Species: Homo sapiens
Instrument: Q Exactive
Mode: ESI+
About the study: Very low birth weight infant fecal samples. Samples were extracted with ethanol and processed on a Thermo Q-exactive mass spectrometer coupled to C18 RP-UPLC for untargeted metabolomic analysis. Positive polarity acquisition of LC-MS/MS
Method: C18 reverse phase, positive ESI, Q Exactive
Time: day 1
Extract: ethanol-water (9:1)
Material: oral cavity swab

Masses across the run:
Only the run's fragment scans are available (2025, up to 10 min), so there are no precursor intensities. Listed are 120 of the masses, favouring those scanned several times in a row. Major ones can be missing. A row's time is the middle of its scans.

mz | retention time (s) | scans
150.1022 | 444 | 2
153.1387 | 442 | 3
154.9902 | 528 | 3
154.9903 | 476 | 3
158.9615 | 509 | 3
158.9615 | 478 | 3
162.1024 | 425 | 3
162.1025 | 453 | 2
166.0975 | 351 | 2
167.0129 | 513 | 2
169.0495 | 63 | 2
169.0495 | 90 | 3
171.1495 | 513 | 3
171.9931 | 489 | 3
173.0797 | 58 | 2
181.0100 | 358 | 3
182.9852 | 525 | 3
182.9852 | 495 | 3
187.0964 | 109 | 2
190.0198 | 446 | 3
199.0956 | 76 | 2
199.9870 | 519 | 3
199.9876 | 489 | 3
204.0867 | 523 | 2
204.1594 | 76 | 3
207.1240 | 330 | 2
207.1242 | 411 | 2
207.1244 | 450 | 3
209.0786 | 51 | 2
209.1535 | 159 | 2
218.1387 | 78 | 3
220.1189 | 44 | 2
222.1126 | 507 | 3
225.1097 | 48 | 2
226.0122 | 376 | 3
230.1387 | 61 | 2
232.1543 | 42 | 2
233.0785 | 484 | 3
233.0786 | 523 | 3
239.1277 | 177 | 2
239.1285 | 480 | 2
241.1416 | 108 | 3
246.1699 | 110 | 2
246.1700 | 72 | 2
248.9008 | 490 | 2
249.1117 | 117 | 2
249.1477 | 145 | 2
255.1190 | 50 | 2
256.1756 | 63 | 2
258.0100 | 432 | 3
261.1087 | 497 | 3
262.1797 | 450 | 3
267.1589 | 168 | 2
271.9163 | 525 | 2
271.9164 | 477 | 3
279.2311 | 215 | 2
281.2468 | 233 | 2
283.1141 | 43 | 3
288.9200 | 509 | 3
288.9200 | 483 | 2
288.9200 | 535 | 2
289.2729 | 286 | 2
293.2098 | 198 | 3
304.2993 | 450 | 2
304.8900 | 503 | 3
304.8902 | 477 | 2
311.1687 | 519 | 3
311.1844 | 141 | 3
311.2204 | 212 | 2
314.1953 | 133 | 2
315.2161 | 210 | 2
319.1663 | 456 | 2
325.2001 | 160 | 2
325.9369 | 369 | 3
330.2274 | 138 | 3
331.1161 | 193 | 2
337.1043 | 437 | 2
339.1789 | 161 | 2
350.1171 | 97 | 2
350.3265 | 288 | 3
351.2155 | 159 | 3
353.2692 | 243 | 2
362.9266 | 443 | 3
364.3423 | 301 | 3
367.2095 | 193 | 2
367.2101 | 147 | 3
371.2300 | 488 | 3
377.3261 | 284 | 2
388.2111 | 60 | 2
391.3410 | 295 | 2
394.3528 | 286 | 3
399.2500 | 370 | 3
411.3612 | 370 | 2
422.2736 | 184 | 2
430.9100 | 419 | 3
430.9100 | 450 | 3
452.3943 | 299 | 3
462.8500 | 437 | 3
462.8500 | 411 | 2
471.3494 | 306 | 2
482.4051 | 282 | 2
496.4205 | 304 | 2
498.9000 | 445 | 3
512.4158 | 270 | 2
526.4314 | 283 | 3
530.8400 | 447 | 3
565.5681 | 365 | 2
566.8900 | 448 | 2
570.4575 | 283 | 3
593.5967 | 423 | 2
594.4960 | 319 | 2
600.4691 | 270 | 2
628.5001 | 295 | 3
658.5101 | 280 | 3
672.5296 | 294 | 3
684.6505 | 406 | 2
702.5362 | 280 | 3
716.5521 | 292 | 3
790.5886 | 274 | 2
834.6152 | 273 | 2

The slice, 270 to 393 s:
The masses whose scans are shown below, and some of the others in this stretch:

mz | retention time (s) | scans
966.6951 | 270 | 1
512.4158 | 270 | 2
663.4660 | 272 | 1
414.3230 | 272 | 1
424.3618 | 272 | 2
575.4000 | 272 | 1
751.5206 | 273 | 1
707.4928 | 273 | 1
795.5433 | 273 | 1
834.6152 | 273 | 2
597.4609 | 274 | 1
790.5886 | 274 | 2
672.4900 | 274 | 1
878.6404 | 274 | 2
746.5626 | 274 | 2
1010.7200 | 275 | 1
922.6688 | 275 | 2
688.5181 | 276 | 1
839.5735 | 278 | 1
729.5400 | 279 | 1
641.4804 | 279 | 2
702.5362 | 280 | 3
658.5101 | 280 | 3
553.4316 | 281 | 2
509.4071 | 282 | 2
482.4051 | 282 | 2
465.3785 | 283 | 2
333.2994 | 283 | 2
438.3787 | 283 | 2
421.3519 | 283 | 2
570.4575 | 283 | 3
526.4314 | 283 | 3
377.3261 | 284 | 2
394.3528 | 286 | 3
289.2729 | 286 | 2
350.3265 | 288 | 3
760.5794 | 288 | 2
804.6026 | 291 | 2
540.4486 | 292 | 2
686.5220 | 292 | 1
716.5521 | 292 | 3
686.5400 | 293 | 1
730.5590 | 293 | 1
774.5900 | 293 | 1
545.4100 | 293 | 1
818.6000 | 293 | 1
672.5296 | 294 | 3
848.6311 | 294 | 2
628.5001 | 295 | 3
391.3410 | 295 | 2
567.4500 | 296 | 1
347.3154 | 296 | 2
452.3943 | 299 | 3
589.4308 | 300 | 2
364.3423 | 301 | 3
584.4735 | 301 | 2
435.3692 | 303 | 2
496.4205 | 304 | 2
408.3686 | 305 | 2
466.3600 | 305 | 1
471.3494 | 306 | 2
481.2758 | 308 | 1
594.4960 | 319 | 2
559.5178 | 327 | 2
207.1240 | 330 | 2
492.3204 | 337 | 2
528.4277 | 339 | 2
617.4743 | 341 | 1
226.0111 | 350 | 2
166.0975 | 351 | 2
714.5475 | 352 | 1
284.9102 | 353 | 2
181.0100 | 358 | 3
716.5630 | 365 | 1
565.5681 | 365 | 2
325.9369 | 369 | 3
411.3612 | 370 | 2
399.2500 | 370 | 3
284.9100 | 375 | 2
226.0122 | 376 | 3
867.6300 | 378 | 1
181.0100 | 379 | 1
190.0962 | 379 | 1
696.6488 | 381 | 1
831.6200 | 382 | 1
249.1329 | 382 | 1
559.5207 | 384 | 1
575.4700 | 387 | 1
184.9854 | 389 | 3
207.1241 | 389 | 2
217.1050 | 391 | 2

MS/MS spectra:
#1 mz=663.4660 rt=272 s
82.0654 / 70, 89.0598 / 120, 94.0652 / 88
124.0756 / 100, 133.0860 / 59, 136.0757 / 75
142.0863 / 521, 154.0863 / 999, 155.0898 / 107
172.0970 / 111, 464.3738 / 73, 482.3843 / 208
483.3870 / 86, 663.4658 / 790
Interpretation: Ion formula C33H68NaO11+; adduct and structure open. Another ion of the same compound would help confirm this. Some main peaks are unassigned, so the spectrum may be mixed.

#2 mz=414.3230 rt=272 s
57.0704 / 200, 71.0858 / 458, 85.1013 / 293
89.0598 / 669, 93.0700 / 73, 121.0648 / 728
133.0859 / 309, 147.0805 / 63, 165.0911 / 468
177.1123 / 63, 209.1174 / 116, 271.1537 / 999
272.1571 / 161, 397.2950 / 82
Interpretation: Tentatively nonoxynol 4, CCCCCCCCCc1ccc(OCCOCCOCCOCCO)cc1 or a related isomer (C23H40O5, [M+NH4]+). Confidence 0.51.
Annotated peaks:
397.2950: C23H41O5+ (NH3 lost)
271.1537: C14H23O5+
209.1174: C12H17O3+
165.0911: C10H13O2+
147.0805: C10H11O+
121.0648: C8H9O+
93.0700: C7H9+
85.1013: C6H13+
71.0858: C5H11+
57.0704: C4H9+

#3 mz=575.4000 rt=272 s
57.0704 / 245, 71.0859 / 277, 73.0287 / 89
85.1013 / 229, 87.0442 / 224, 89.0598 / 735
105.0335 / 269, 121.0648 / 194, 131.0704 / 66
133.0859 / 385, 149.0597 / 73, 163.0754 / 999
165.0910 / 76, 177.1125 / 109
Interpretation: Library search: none. Tentative formulas, best first: C28H55N4O8+ 0.11. By mass alone: 133.0859 C6H13O3+, 131.0704 C6H11O3+, 121.0648 C8H9O+, 89.0598 C4H9O2+, 87.0442 C4H7O2+, 85.1013 C6H13+, 73.0287 C3H5O2+, 71.0859 C5H11+, 57.0704 C4H9+. Possible markers: 133.0859 (polyethylene glycol unit), 89.0598 (polyethylene glycol unit).

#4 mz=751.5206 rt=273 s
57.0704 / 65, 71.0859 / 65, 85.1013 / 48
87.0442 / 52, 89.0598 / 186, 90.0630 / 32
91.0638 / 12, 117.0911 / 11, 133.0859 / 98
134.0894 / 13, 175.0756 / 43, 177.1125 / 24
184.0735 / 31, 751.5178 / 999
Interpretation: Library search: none. Tentative formulas, best first: C39H75O13+ 0.46. By mass alone: 133.0859 C6H13O3+, 117.0911 C6H13O2+, 89.0598 C4H9O2+, 87.0442 C4H7O2+, 85.1013 C6H13+, 71.0859 C5H11+, 57.0704 C4H9+. Possible markers: 133.0859 (polyethylene glycol unit), 89.0598 (polyethylene glycol unit).

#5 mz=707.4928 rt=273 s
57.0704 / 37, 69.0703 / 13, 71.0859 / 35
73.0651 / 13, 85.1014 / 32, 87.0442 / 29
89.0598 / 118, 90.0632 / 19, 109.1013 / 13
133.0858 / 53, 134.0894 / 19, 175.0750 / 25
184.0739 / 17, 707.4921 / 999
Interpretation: Ion C35H72NaO12+, likely [M+Na]+ of C35H72O12; structure open. Confidence 0.88. Class: Organooxygen compounds. Another ion of the same compound would help confirm this.
Annotated peaks:
707.4921: C35H72NaO12+ precursor
175.0750: C11H11O2+
133.0858: C6H13O3+
109.1013: C8H13+
89.0598: C4H9O2+
87.0442: C4H7O2+
85.1014: C6H13+
73.0651: C4H9O+
71.0859: C5H11+
69.0703: C5H9+
57.0704: C4H9+

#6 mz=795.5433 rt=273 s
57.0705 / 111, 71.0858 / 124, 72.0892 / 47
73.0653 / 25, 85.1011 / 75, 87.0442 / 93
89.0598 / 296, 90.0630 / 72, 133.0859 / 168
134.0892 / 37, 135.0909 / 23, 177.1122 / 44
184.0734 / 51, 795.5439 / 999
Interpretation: Ion C39H80NaO14+, likely [M+Na]+ of C39H80O14; structure open. Confidence 0.83. Class: Organooxygen compounds. Another ion of the same compound would help confirm this.
Annotated peaks:
795.5439: C39H80NaO14+ precursor
177.1122: C8H17O4+
133.0859: C6H13O3+
89.0598: C4H9O2+
87.0442: C4H7O2+
85.1011: C6H13+
73.0653: C4H9O+
71.0858: C5H11+
57.0705: C4H9+

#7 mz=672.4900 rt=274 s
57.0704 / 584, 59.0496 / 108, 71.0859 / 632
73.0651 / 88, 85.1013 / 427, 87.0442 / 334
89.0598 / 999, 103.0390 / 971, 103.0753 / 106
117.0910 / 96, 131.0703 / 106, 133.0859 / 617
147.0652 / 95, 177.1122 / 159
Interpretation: Tentatively CCCCCCCCCCCCCOCCOCCOCCOCCOCCOCCOCCOCCOCCOCC(=O)O or a related isomer (C33H66O12, [M+NH4]+). Confidence 0.53. Class: Carboxylic acids and derivatives.
Annotated peaks:
177.1122: C8H17O4+
147.0652: C6H11O4+
133.0859: C6H13O3+
131.0703: C6H11O3+
117.0910: C6H13O2+
103.0753: C5H11O2+
103.0390: C4H7O3+
89.0598: C4H9O2+
87.0442: C4H7O2+
85.1013: C6H13+
73.0651: C4H9O+
71.0859: C5H11+
59.0496: C3H7O+
57.0704: C4H9+

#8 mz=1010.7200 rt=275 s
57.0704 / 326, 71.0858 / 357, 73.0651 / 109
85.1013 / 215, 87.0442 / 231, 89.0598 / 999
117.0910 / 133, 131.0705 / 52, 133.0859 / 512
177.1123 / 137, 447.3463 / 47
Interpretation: Ion C49H104NO19+, likely [M+NH4]+ of C49H100O19; structure open. Confidence 0.84.
Annotated peaks:
447.3463: C28H47O4+
177.1123: C8H17O4+
133.0859: C6H13O3+
131.0705: C6H11O3+
117.0910: C6H13O2+
89.0598: C4H9O2+
87.0442: C4H7O2+
85.1013: C6H13+
73.0651: C4H9O+
71.0858: C5H11+
57.0704: C4H9+
Possible structures for C49H100O19 [M+NH4]+ (probability):
CCCCCCCCCCCCCOCCOCCOCCOCCOCCOCCOCCOCCOCCOCCOCCOCCOCCOCCOCCOCCOCCOCCO 0.18
CC(C)CCCCCCCCCCOCCOCCOCCOCCOCCOCCOCCOCCOCCOCCOCCOCCOCCOCCOCCOCCOCCOCCO 0.05
none of these 0.77

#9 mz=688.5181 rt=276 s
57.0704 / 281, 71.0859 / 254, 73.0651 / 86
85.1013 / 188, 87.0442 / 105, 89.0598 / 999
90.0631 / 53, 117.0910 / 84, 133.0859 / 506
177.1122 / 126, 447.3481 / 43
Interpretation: Tentatively CCCCCCCCCCCCOCCOCCOCCOCCOCCOCCOCCOCCOCCOCCOCCO or a related isomer (C34H70O12, [M+NH4]+). Confidence 0.57. Class: Organooxygen compounds.
Annotated peaks:
177.1122: C8H17O4+
133.0859: C6H13O3+
117.0910: C6H13O2+
89.0598: C4H9O2+
87.0442: C4H7O2+
85.1013: C6H13+
73.0651: C4H9O+
71.0859: C5H11+
57.0704: C4H9+

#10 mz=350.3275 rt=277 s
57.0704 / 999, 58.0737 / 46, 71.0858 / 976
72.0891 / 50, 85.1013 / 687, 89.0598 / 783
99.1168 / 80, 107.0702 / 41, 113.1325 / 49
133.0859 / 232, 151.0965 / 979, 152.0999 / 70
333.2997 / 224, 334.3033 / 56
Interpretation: Tentatively 2-[2-(2-tridecoxyethoxy)ethoxy]ethanol, CCCCCCCCCCCCCOCCOCCOCCO or a related isomer (C19H40O4, [M+NH4]+). Confidence 0.59. Class: Organooxygen compounds.
Annotated peaks:
333.2997: C19H41O4+ (NH3 lost)
151.0965: C6H15O4+
113.1325: C8H17+
107.0702: C4H11O3+
99.1168: C7H15+
85.1013: C6H13+
71.0858: C5H11+
57.0704: C4H9+

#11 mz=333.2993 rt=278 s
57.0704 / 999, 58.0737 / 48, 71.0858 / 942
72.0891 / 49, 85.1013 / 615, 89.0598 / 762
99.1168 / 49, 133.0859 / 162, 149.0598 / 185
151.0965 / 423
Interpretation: Elutes with scan 10, and the two masses fit one molecule, C19H40O4, as [M+NH4]+ there and [M+H]+ here. Tentatively 2-[2-(2-tridecoxyethoxy)ethoxy]ethanol, CCCCCCCCCCCCCOCCOCCOCCO or a related isomer (C19H40O4, [M+H]+). Confidence 0.65. Class: Organooxygen compounds.
Annotated peaks:
151.0965: C6H15O4+
99.1168: C7H15+
85.1013: C6H13+
71.0858: C5H11+
57.0704: C4H9+

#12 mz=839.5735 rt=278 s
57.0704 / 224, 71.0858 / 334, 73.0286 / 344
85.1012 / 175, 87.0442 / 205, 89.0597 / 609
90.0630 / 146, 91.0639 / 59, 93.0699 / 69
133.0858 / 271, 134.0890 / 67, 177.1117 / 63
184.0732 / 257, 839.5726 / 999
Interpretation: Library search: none. No confident formula. By mass alone: 93.0699 C7H9+, 89.0597 C4H9O2+, 87.0442 C4H7O2+, 85.1012 C6H13+, 73.0286 C3H5O2+, 71.0858 C5H11+, 57.0704 C4H9+. Possible markers: 89.0597 (polyethylene glycol unit).

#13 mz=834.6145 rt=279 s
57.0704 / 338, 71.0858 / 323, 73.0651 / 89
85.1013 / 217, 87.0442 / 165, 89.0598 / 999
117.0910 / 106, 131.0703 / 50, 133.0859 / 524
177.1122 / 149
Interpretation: Ion C41H88NO15+, likely [M+NH4]+ of C41H84O15; structure open. Confidence 0.83. Class: Organooxygen compounds.
Annotated peaks:
177.1122: C8H17O4+
133.0859: C6H13O3+
131.0703: C6H11O3+
117.0910: C6H13O2+
89.0598: C4H9O2+
87.0442: C4H7O2+
85.1013: C6H13+
73.0651: C4H9O+
71.0858: C5H11+
57.0704: C4H9+
Possible structures for C41H84O15 [M+NH4]+ (probability):
CCCCCCCCCCCCCOCCOCCOCCOCCOCCOCCOCCOCCOCCOCCOCCOCCOCCOCCO 0.28
CC(C)CCCCCCCCCCOCCOCCOCCOCCOCCOCCOCCOCCOCCOCCOCCOCCOCCOCCO 0.06
none of these 0.66

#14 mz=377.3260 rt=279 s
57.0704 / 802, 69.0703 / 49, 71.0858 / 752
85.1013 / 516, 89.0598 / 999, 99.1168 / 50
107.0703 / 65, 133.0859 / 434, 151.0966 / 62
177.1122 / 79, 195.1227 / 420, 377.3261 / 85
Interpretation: Tentatively 2-[2-[2-(2-tridecoxyethoxy)ethoxy]ethoxy]ethanol, CCCCCCCCCCCCCOCCOCCOCCOCCO or a related isomer (C21H44O5, [M+H]+). Confidence 0.58. Class: Organooxygen compounds.
Annotated peaks:
377.3261: C21H45O5+ precursor
195.1227: C8H19O5+
151.0966: C6H15O4+
107.0703: C4H11O3+
99.1168: C7H15+
85.1013: C6H13+
71.0858: C5H11+
69.0703: C5H9+
57.0704: C4H9+

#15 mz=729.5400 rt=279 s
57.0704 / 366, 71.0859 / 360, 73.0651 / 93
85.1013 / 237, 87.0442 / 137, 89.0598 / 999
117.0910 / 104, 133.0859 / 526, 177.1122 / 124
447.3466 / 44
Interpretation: Best ion formula, uncertain: C37H77O13+. Confidence 0.52.
Annotated peaks:
177.1122: C8H17O4+
133.0859: C6H13O3+
117.0910: C6H13O2+
89.0598: C4H9O2+
87.0442: C4H7O2+
85.1013: C6H13+
73.0651: C4H9O+
71.0859: C5H11+
57.0704: C4H9+
Possible structures for C37H76O13 [M+H]+ (probability):
CCCCCCCCCCCCCOCCOCCOCCOCCOCCOCCOCCOCCOCCOCCOCCOCCO 0.26
CCCCCCC(CCCCC)COCCOCCOCCOCCOCCOCCOCCOCCOCCOCCOCCOCCO 0.03
none of these 0.71

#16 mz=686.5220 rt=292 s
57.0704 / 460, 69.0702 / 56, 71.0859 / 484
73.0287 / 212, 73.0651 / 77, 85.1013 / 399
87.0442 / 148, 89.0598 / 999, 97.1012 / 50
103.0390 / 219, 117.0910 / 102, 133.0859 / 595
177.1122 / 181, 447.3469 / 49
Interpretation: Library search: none. Tentative formulas, best first: C38H72NO9+ 0.15. By mass alone: 133.0859 C6H13O3+, 117.0910 C6H13O2+, 103.0390 C4H7O3+, 89.0598 C4H9O2+, 87.0442 C4H7O2+, 85.1013 C6H13+, 73.0651 C4H9O+, 73.0287 C3H5O2+, 71.0859 C5H11+, 69.0702 C5H9+, 57.0704 C4H9+. Possible markers: 133.0859 (polyethylene glycol unit), 89.0598 (polyethylene glycol unit).

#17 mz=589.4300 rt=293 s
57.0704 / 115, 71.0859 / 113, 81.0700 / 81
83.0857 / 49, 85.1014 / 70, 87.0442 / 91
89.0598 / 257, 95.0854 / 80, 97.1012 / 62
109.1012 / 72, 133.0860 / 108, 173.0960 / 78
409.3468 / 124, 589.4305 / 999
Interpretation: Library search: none. Tentative formulas, best first: C32H61O9+ 0.67. Top candidate: [M+H]+ of C32H60O9. Under C32H61O9+: assigned ions: 409.3468 C29H45O+, 173.0960 C12H13O+, 109.1012 C8H13+, 97.1012 C7H13+, 95.0854 C7H11+, 87.0442 C4H7O2+, 85.1014 C6H13+, 83.0857 C6H11+, 81.0700 C6H9+, 71.0859 C5H11+, 57.0704 C4H9+.

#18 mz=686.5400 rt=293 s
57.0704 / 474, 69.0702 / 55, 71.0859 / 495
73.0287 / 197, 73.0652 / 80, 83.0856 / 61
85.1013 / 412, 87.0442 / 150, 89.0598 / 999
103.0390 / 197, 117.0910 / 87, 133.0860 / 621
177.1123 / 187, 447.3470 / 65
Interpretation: Tentatively CCCCCCCCCCCCCCCOCCOCCOCCOCCOCCOCCOCCOCCOCCOCCO or a related isomer (C35H72O11, [M+NH4]+). Confidence 0.53. Class: Organooxygen compounds.
Annotated peaks:
177.1123: C8H17O4+
133.0860: C6H13O3+
117.0910: C6H13O2+
103.0390: C4H7O3+
89.0598: C4H9O2+
87.0442: C4H7O2+
85.1013: C6H13+
83.0856: C6H11+
73.0652: C4H9O+
73.0287: C3H5O2+
71.0859: C5H11+
69.0702: C5H9+
57.0704: C4H9+
Possible structures for C35H72O11 [M+NH4]+ (probability):
CCCCCCCCCCCCCCCOCCOCCOCCOCCOCCOCCOCCOCCOCCOCCO 0.40
none of these 0.60

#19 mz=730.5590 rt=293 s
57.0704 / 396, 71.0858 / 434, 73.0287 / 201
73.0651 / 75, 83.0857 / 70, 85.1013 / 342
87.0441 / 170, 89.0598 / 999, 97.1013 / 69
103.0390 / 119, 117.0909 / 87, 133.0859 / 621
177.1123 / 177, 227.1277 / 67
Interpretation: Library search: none. No confident formula. By mass alone: 133.0859 C6H13O3+, 117.0909 C6H13O2+, 103.0390 C4H7O3+, 97.1013 C7H13+, 89.0598 C4H9O2+, 87.0441 C4H7O2+, 85.1013 C6H13+, 83.0857 C6H11+, 73.0651 C4H9O+, 73.0287 C3H5O2+, 71.0858 C5H11+, 57.0704 C4H9+. Possible markers: 133.0859 (polyethylene glycol unit), 89.0598 (polyethylene glycol unit).

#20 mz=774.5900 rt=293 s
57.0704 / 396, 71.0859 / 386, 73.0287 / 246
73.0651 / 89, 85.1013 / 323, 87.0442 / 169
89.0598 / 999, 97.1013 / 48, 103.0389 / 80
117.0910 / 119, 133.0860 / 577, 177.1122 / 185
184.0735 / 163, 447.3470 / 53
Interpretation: Ion C39H84NO13+, likely [M+NH4]+ of C39H80O13; structure open. Confidence 0.79.
Annotated peaks:
177.1122: C8H17O4+
133.0860: C6H13O3+
117.0910: C6H13O2+
103.0389: C4H7O3+
97.1013: C7H13+
89.0598: C4H9O2+
87.0442: C4H7O2+
85.1013: C6H13+
73.0651: C4H9O+
73.0287: C3H5O2+
71.0859: C5H11+
57.0704: C4H9+
Possible structures for C39H80O13 [M+NH4]+ (probability):
CCCCCCCCCCCCCCCOCCOCCOCCOCCOCCOCCOCCOCCOCCOCCOCCOCCO 0.08
CCCCCCCCCCCCCOCC(C)OCC(C)OCCOCCOCCOCCOCCOCCOCCOCCOCCOCCO (in silico) 0.03
CCCCCCCCCCCCOCC(C)OCC(C)OCC(C)OCCOCCOCCOCCOCCOCCOCCOCCOCCO (in silico) 0.03
none of these 0.86

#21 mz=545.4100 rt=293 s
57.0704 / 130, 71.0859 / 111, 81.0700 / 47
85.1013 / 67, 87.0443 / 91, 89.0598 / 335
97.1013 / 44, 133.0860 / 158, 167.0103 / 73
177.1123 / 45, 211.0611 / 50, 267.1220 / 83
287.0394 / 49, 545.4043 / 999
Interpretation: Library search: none. No confident formula. By mass alone: 133.0860 C6H13O3+, 97.1013 C7H13+, 89.0598 C4H9O2+, 87.0443 C4H7O2+, 85.1013 C6H13+, 81.0700 C6H9+, 71.0859 C5H11+, 57.0704 C4H9+. Possible markers: 133.0860 (polyethylene glycol unit), 89.0598 (polyethylene glycol unit).

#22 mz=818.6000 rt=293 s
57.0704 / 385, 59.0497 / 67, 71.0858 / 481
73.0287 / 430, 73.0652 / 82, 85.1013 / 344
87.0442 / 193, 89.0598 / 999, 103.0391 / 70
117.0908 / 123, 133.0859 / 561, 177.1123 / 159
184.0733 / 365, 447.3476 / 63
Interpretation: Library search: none. No confident formula. By mass alone: 133.0859 C6H13O3+, 103.0391 C4H7O3+, 89.0598 C4H9O2+, 87.0442 C4H7O2+, 85.1013 C6H13+, 73.0652 C4H9O+, 73.0287 C3H5O2+, 71.0858 C5H11+, 59.0497 C3H7O+, 57.0704 C4H9+. Possible markers: 133.0859 (polyethylene glycol unit), 89.0598 (polyethylene glycol unit).

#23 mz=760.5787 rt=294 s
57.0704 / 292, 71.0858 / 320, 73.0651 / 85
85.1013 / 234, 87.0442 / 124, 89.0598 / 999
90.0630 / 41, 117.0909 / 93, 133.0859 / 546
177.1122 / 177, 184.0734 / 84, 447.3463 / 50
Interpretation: Tentatively CCCCCCCCCCCCCCOCCOCCOCCOCCOCCOCCOCCOCCOCCOCCOCCOCCO or a related isomer (C38H78O13, [M+NH4]+). Confidence 0.53. Class: Organooxygen compounds.
Annotated peaks:
177.1122: C8H17O4+
133.0859: C6H13O3+
117.0909: C6H13O2+
89.0598: C4H9O2+
87.0442: C4H7O2+
85.1013: C6H13+
73.0651: C4H9O+
71.0858: C5H11+
57.0704: C4H9+

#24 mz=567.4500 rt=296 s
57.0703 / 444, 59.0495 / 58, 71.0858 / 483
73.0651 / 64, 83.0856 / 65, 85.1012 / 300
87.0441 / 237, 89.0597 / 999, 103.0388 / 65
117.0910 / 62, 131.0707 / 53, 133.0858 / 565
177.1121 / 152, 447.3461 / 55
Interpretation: Tentatively CCCCCCCCCCCCCCOCCOCCOCCOCCOCCOCCOCCOCCO or a related isomer (C30H62O9, [M+H]+). Confidence 0.51. Class: Organooxygen compounds.
Annotated peaks:
177.1121: C8H17O4+
133.0858: C6H13O3+
131.0707: C6H11O3+
117.0910: C6H13O2+
103.0388: C4H7O3+
89.0597: C4H9O2+
87.0441: C4H7O2+
85.1012: C6H13+
83.0856: C6H11+
73.0651: C4H9O+
71.0858: C5H11+
59.0495: C3H7O+
57.0703: C4H9+

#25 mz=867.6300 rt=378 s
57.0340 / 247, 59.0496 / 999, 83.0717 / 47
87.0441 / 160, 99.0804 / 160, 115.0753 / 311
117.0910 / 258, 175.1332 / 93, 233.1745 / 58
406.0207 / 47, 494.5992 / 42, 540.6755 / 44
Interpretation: Best ion formula, uncertain: C48H92KO10+. Another ion of the same compound would help confirm this. Confidence 0.64.
Annotated peaks:
233.1745: C12H25O4+
175.1332: C9H19O3+
117.0910: C6H13O2+
115.0753: C6H11O2+
99.0804: C6H11O+
87.0441: C4H7O2+
59.0496: C3H7O+
57.0340: C3H5O+

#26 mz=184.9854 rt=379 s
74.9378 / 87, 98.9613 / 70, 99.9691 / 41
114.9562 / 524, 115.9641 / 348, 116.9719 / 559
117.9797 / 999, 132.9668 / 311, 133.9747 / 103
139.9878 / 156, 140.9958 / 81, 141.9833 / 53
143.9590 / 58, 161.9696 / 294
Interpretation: Likely inorganic or metal-containing ion. Confidence 0.80.

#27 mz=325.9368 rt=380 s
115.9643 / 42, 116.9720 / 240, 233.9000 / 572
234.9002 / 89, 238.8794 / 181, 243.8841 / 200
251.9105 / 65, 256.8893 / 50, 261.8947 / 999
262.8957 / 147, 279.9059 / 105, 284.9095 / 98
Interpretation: Likely inorganic or metal-containing ion. Confidence 0.80.

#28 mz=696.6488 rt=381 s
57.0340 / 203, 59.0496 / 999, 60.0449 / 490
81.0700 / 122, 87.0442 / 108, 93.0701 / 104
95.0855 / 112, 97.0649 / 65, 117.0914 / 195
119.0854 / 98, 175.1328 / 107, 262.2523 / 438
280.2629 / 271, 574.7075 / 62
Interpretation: Ion C43H86NO5+, likely [M+H]+ of C43H85NO5; structure open. Confidence 0.94.
Annotated peaks:
280.2629: C18H34NO+
262.2523: C18H32N+
175.1328: C9H19O3+
119.0854: C9H11+
117.0914: C6H13O2+
97.0649: C6H9O+
95.0855: C7H11+
93.0701: C7H9+
87.0442: C4H7O2+
81.0700: C6H9+
60.0449: C2H6NO+
59.0496: C3H7O+
57.0340: C3H5O+

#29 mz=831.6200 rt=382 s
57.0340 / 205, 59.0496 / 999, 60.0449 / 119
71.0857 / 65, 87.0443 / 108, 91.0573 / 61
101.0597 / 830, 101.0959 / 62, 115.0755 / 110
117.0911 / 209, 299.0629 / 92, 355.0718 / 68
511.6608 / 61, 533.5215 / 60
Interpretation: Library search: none. No confident formula. By mass alone: 117.0911 C6H13O2+, 115.0755 C6H11O2+, 101.0597 C5H9O2+, 87.0443 C4H7O2+, 71.0857 C5H11+, 60.0449 C2H6NO+, 59.0496 C3H7O+, 57.0340 C3H5O+.

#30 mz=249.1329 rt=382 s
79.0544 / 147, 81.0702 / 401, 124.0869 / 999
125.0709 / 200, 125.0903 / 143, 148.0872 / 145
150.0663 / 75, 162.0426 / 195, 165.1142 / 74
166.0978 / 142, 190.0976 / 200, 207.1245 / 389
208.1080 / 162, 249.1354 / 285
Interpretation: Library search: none. No confident formula. By mass alone: 125.0709 C6H9N2O+, 124.0869 C6H10N3+, 81.0702 C6H9+, 79.0544 C6H7+.

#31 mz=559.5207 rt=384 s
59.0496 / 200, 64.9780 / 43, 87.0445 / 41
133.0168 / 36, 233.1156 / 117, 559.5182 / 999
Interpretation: Best ion formula, uncertain: C36H67N2O2+. This scan alone may not settle the call. Confidence 0.70.
Annotated peaks:
559.5182: C36H67N2O2+ precursor
87.0445: C4H7O2+
59.0496: C3H7O+

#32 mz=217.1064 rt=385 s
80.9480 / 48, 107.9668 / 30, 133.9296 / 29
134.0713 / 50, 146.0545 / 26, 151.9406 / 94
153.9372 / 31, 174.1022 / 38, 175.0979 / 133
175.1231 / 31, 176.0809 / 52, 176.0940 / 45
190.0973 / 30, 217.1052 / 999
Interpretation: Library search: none. No confident formula. By mass alone: 174.1022 C10H12N3+, 134.0713 C7H8N3+.

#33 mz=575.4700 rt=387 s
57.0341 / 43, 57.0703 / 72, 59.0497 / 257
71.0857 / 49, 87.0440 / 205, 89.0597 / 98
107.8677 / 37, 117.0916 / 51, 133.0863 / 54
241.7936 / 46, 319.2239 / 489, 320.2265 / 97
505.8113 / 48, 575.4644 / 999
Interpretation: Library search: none. No confident formula. By mass alone: 133.0863 C6H13O3+, 117.0916 C6H13O2+, 89.0597 C4H9O2+, 87.0440 C4H7O2+, 71.0857 C5H11+, 59.0497 C3H7O+, 57.0703 C4H9+, 57.0341 C3H5O+. Possible markers: 89.0597 (polyethylene glycol unit).

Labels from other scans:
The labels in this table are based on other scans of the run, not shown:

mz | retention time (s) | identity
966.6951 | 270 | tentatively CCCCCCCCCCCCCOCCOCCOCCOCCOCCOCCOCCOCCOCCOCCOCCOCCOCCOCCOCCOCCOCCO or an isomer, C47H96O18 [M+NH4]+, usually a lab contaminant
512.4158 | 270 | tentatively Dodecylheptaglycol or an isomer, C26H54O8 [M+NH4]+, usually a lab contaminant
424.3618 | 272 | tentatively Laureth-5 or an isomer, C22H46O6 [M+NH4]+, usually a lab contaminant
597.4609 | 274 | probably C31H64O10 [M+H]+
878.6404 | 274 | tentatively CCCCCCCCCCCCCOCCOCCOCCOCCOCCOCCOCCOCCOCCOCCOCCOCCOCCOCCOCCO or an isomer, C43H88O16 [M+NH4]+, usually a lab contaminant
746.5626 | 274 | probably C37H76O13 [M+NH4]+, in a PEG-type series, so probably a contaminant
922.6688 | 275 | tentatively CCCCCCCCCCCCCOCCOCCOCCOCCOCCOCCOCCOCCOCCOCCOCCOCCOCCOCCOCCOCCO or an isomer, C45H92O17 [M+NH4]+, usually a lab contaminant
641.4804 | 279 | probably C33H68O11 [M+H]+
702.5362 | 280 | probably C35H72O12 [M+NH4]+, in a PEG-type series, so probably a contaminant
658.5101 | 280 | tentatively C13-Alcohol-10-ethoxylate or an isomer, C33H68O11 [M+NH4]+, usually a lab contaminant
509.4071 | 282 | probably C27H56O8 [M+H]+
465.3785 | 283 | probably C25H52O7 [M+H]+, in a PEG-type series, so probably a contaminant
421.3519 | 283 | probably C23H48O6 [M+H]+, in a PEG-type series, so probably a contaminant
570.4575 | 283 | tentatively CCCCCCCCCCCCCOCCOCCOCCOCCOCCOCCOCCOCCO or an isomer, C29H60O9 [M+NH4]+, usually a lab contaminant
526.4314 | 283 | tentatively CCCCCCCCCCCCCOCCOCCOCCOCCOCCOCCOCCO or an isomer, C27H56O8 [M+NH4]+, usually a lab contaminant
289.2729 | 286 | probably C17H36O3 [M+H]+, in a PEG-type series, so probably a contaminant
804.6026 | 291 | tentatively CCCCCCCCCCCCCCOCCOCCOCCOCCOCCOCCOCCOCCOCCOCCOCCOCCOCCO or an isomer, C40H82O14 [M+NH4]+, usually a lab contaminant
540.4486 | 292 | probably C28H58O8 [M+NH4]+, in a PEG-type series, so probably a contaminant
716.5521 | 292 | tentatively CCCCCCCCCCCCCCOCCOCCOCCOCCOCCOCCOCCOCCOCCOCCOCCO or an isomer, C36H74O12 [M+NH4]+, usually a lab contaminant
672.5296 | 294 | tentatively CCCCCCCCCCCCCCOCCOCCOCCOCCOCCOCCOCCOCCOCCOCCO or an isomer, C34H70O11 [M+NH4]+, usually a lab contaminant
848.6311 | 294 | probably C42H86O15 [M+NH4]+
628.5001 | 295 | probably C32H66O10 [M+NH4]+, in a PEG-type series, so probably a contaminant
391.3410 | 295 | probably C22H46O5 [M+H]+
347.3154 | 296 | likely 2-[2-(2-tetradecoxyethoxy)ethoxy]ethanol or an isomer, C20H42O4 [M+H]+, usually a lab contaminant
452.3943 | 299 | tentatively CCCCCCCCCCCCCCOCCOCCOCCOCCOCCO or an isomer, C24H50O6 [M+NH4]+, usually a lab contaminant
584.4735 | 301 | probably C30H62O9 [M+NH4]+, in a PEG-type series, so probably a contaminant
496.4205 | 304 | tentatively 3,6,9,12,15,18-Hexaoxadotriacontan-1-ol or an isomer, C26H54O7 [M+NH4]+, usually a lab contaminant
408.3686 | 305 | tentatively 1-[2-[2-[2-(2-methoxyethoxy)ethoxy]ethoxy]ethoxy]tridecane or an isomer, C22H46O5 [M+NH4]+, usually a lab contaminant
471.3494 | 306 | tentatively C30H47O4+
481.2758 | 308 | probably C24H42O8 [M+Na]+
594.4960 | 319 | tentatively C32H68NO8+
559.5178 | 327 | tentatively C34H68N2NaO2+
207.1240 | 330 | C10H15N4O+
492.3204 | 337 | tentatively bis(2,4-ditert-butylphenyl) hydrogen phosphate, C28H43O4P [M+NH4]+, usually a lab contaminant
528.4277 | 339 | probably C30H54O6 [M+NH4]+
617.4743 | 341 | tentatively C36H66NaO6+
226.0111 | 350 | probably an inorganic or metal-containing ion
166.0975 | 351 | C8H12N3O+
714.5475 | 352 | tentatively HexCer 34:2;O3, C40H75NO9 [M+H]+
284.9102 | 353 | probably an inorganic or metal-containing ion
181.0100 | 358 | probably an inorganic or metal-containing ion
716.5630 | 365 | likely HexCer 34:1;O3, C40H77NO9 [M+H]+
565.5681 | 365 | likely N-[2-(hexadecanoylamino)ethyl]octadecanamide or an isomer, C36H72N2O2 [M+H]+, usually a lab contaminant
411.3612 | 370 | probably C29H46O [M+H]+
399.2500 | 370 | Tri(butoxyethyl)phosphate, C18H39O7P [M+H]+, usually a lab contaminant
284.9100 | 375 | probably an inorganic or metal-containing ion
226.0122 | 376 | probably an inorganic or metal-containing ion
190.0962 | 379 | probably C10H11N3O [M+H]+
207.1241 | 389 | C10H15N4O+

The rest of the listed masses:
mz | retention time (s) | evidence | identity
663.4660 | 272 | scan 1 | probably C33H68NaO11+ (the spectrum may be mixed)
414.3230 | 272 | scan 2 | tentatively nonoxynol 4 or an isomer, C23H40O5 [M+NH4]+, usually a lab contaminant
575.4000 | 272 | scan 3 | unknown
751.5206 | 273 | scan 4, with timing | probably [M+Na]+ of the molecule that gives 746.5626 (C37H76O13), in a PEG-type series, so probably a contaminant
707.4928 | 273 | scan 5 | probably C35H72O12 [M+Na]+
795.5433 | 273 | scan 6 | probably C39H80O14 [M+Na]+
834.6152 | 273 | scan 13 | probably C41H84O15 [M+NH4]+, in a PEG-type series, so probably a contaminant
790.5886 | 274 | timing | probably [M+NH4]+ of the molecule that gives 795.5433 (C39H80O14)
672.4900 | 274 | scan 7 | tentatively CCCCCCCCCCCCCOCCOCCOCCOCCOCCOCCOCCOCCOCCOCC(=O)O or an isomer, C33H66O12 [M+NH4]+, usually a lab contaminant
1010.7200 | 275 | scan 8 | probably C49H100O19 [M+NH4]+, in a PEG-type series, so probably a contaminant
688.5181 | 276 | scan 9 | tentatively CCCCCCCCCCCCOCCOCCOCCOCCOCCOCCOCCOCCOCCOCCOCCO or an isomer, C34H70O12 [M+NH4]+, usually a lab contaminant
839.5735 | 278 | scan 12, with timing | probably [M+Na]+ of the molecule that gives 834.6152 (C41H84O15), in a PEG-type series, so probably a contaminant
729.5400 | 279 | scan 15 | tentatively C37H77O13+
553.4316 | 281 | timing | probably [M+H]+ of the molecule that gives 570.4575 (tentatively CCCCCCCCCCCCCOCCOCCOCCOCCOCCOCCOCCOCCO or an isomer), usually a lab contaminant
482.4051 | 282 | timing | probably [M+NH4]+ of the molecule that gives 465.3785 (C25H52O7), in a PEG-type series, so probably a contaminant
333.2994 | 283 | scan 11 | tentatively 2-[2-(2-tridecoxyethoxy)ethoxy]ethanol or an isomer, C19H40O4 [M+H]+, usually a lab contaminant
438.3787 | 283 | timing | probably [M+NH4]+ of the molecule that gives 421.3519 (C23H48O6), in a PEG-type series, so probably a contaminant
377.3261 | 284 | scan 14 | tentatively 2-[2-[2-(2-tridecoxyethoxy)ethoxy]ethoxy]ethanol or an isomer, C21H44O5 [M+H]+, usually a lab contaminant
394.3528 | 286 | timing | probably [M+NH4]+ of the molecule that gives 377.3261 (C21H44O5), usually a lab contaminant
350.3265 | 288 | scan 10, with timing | probably [M+NH4]+ of the molecule that gives 333.2994 (tentatively 2-[2-(2-tridecoxyethoxy)ethoxy]ethanol or an isomer), usually a lab contaminant
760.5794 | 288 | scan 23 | tentatively CCCCCCCCCCCCCCOCCOCCOCCOCCOCCOCCOCCOCCOCCOCCOCCOCCO or an isomer, C38H78O13 [M+NH4]+, usually a lab contaminant
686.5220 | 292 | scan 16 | unknown
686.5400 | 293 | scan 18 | tentatively CCCCCCCCCCCCCCCOCCOCCOCCOCCOCCOCCOCCOCCOCCOCCO or an isomer, C35H72O11 [M+NH4]+, usually a lab contaminant
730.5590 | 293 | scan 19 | unknown
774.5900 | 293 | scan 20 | probably C39H80O13 [M+NH4]+
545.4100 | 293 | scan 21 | unknown
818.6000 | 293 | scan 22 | unknown
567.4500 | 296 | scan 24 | tentatively CCCCCCCCCCCCCCOCCOCCOCCOCCOCCOCCOCCOCCO or an isomer, C30H62O9 [M+H]+, usually a lab contaminant
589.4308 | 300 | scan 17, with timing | probably [M+Na]+ of the molecule that gives 567.4500 (tentatively CCCCCCCCCCCCCCOCCOCCOCCOCCOCCOCCOCCOCCO or an isomer), usually a lab contaminant
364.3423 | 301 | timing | probably [M+NH4]+ of the molecule that gives 347.3154 (likely 2-[2-(2-tetradecoxyethoxy)ethoxy]ethanol or an isomer), usually a lab contaminant
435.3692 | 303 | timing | probably [M+H]+ of the molecule that gives 452.3943 (tentatively CCCCCCCCCCCCCCOCCOCCOCCOCCOCCO or an isomer), usually a lab contaminant
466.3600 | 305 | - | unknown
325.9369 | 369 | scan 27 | probably an inorganic or metal-containing ion
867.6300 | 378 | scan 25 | tentatively C48H92KO10+
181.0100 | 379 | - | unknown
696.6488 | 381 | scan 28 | probably C43H85NO5 [M+H]+
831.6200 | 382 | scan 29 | unknown
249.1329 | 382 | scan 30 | unknown
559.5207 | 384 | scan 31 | tentatively C36H67N2O2+
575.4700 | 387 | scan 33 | unknown
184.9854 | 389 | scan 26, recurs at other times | probably an inorganic or metal-containing ion (perhaps background, or a peak's tail)
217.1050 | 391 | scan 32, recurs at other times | unknown (perhaps background, or a peak's tail)

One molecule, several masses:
- At 273 s, 2 masses probably come from one molecule, C39H80O14: 795.5433 [M+Na]+ and 790.5886 [M+NH4]+.
- At 273 s, 2 masses probably come from one molecule, C41H84O15, in a PEG-type series, so probably a contaminant: 834.6152 [M+NH4]+ and 839.5735 [M+Na]+.
- At 274 s, 2 masses probably come from one molecule, C37H76O13, in a PEG-type series, so probably a contaminant: 746.5626 [M+NH4]+ and 751.5206 [M+Na]+.
- At 283 s, 2 masses probably come from one molecule, C25H52O7, in a PEG-type series, so probably a contaminant: 465.3785 [M+H]+ and 482.4051 [M+NH4]+.
- At 283 s, 2 masses probably come from one molecule, tentatively 2-[2-(2-tridecoxyethoxy)ethoxy]ethanol or an isomer (C19H40O4), usually a lab contaminant: 333.2994 [M+H]+ and 350.3265 [M+NH4]+.
- At 283 s, 2 masses probably come from one molecule, C23H48O6, in a PEG-type series, so probably a contaminant: 421.3519 [M+H]+ and 438.3787 [M+NH4]+.
- At 283 s, 2 masses probably come from one molecule, tentatively CCCCCCCCCCCCCOCCOCCOCCOCCOCCOCCOCCOCCO or an isomer (C29H60O9), usually a lab contaminant: 570.4575 [M+NH4]+ and 553.4316 [M+H]+.
- At 284 s, 2 masses probably come from one molecule, tentatively 2-[2-[2-(2-tridecoxyethoxy)ethoxy]ethoxy]ethanol or an isomer (C21H44O5), usually a lab contaminant: 377.3261 [M+H]+ and 394.3528 [M+NH4]+.
- At 296 s, 2 masses probably come from one molecule, tentatively CCCCCCCCCCCCCCOCCOCCOCCOCCOCCOCCOCCOCCO or an isomer (C30H62O9), usually a lab contaminant: 567.4500 [M+H]+ and 589.4308 [M+Na]+.
- At 296 s, 2 masses probably come from one molecule, likely 2-[2-(2-tetradecoxyethoxy)ethoxy]ethanol or an isomer (C20H42O4), usually a lab contaminant: 347.3154 [M+H]+ and 364.3423 [M+NH4]+.
- At 299 s, 2 masses probably come from one molecule, tentatively CCCCCCCCCCCCCCOCCOCCOCCOCCOCCO or an isomer (C24H50O6), usually a lab contaminant: 452.3943 [M+NH4]+ and 435.3692 [M+H]+.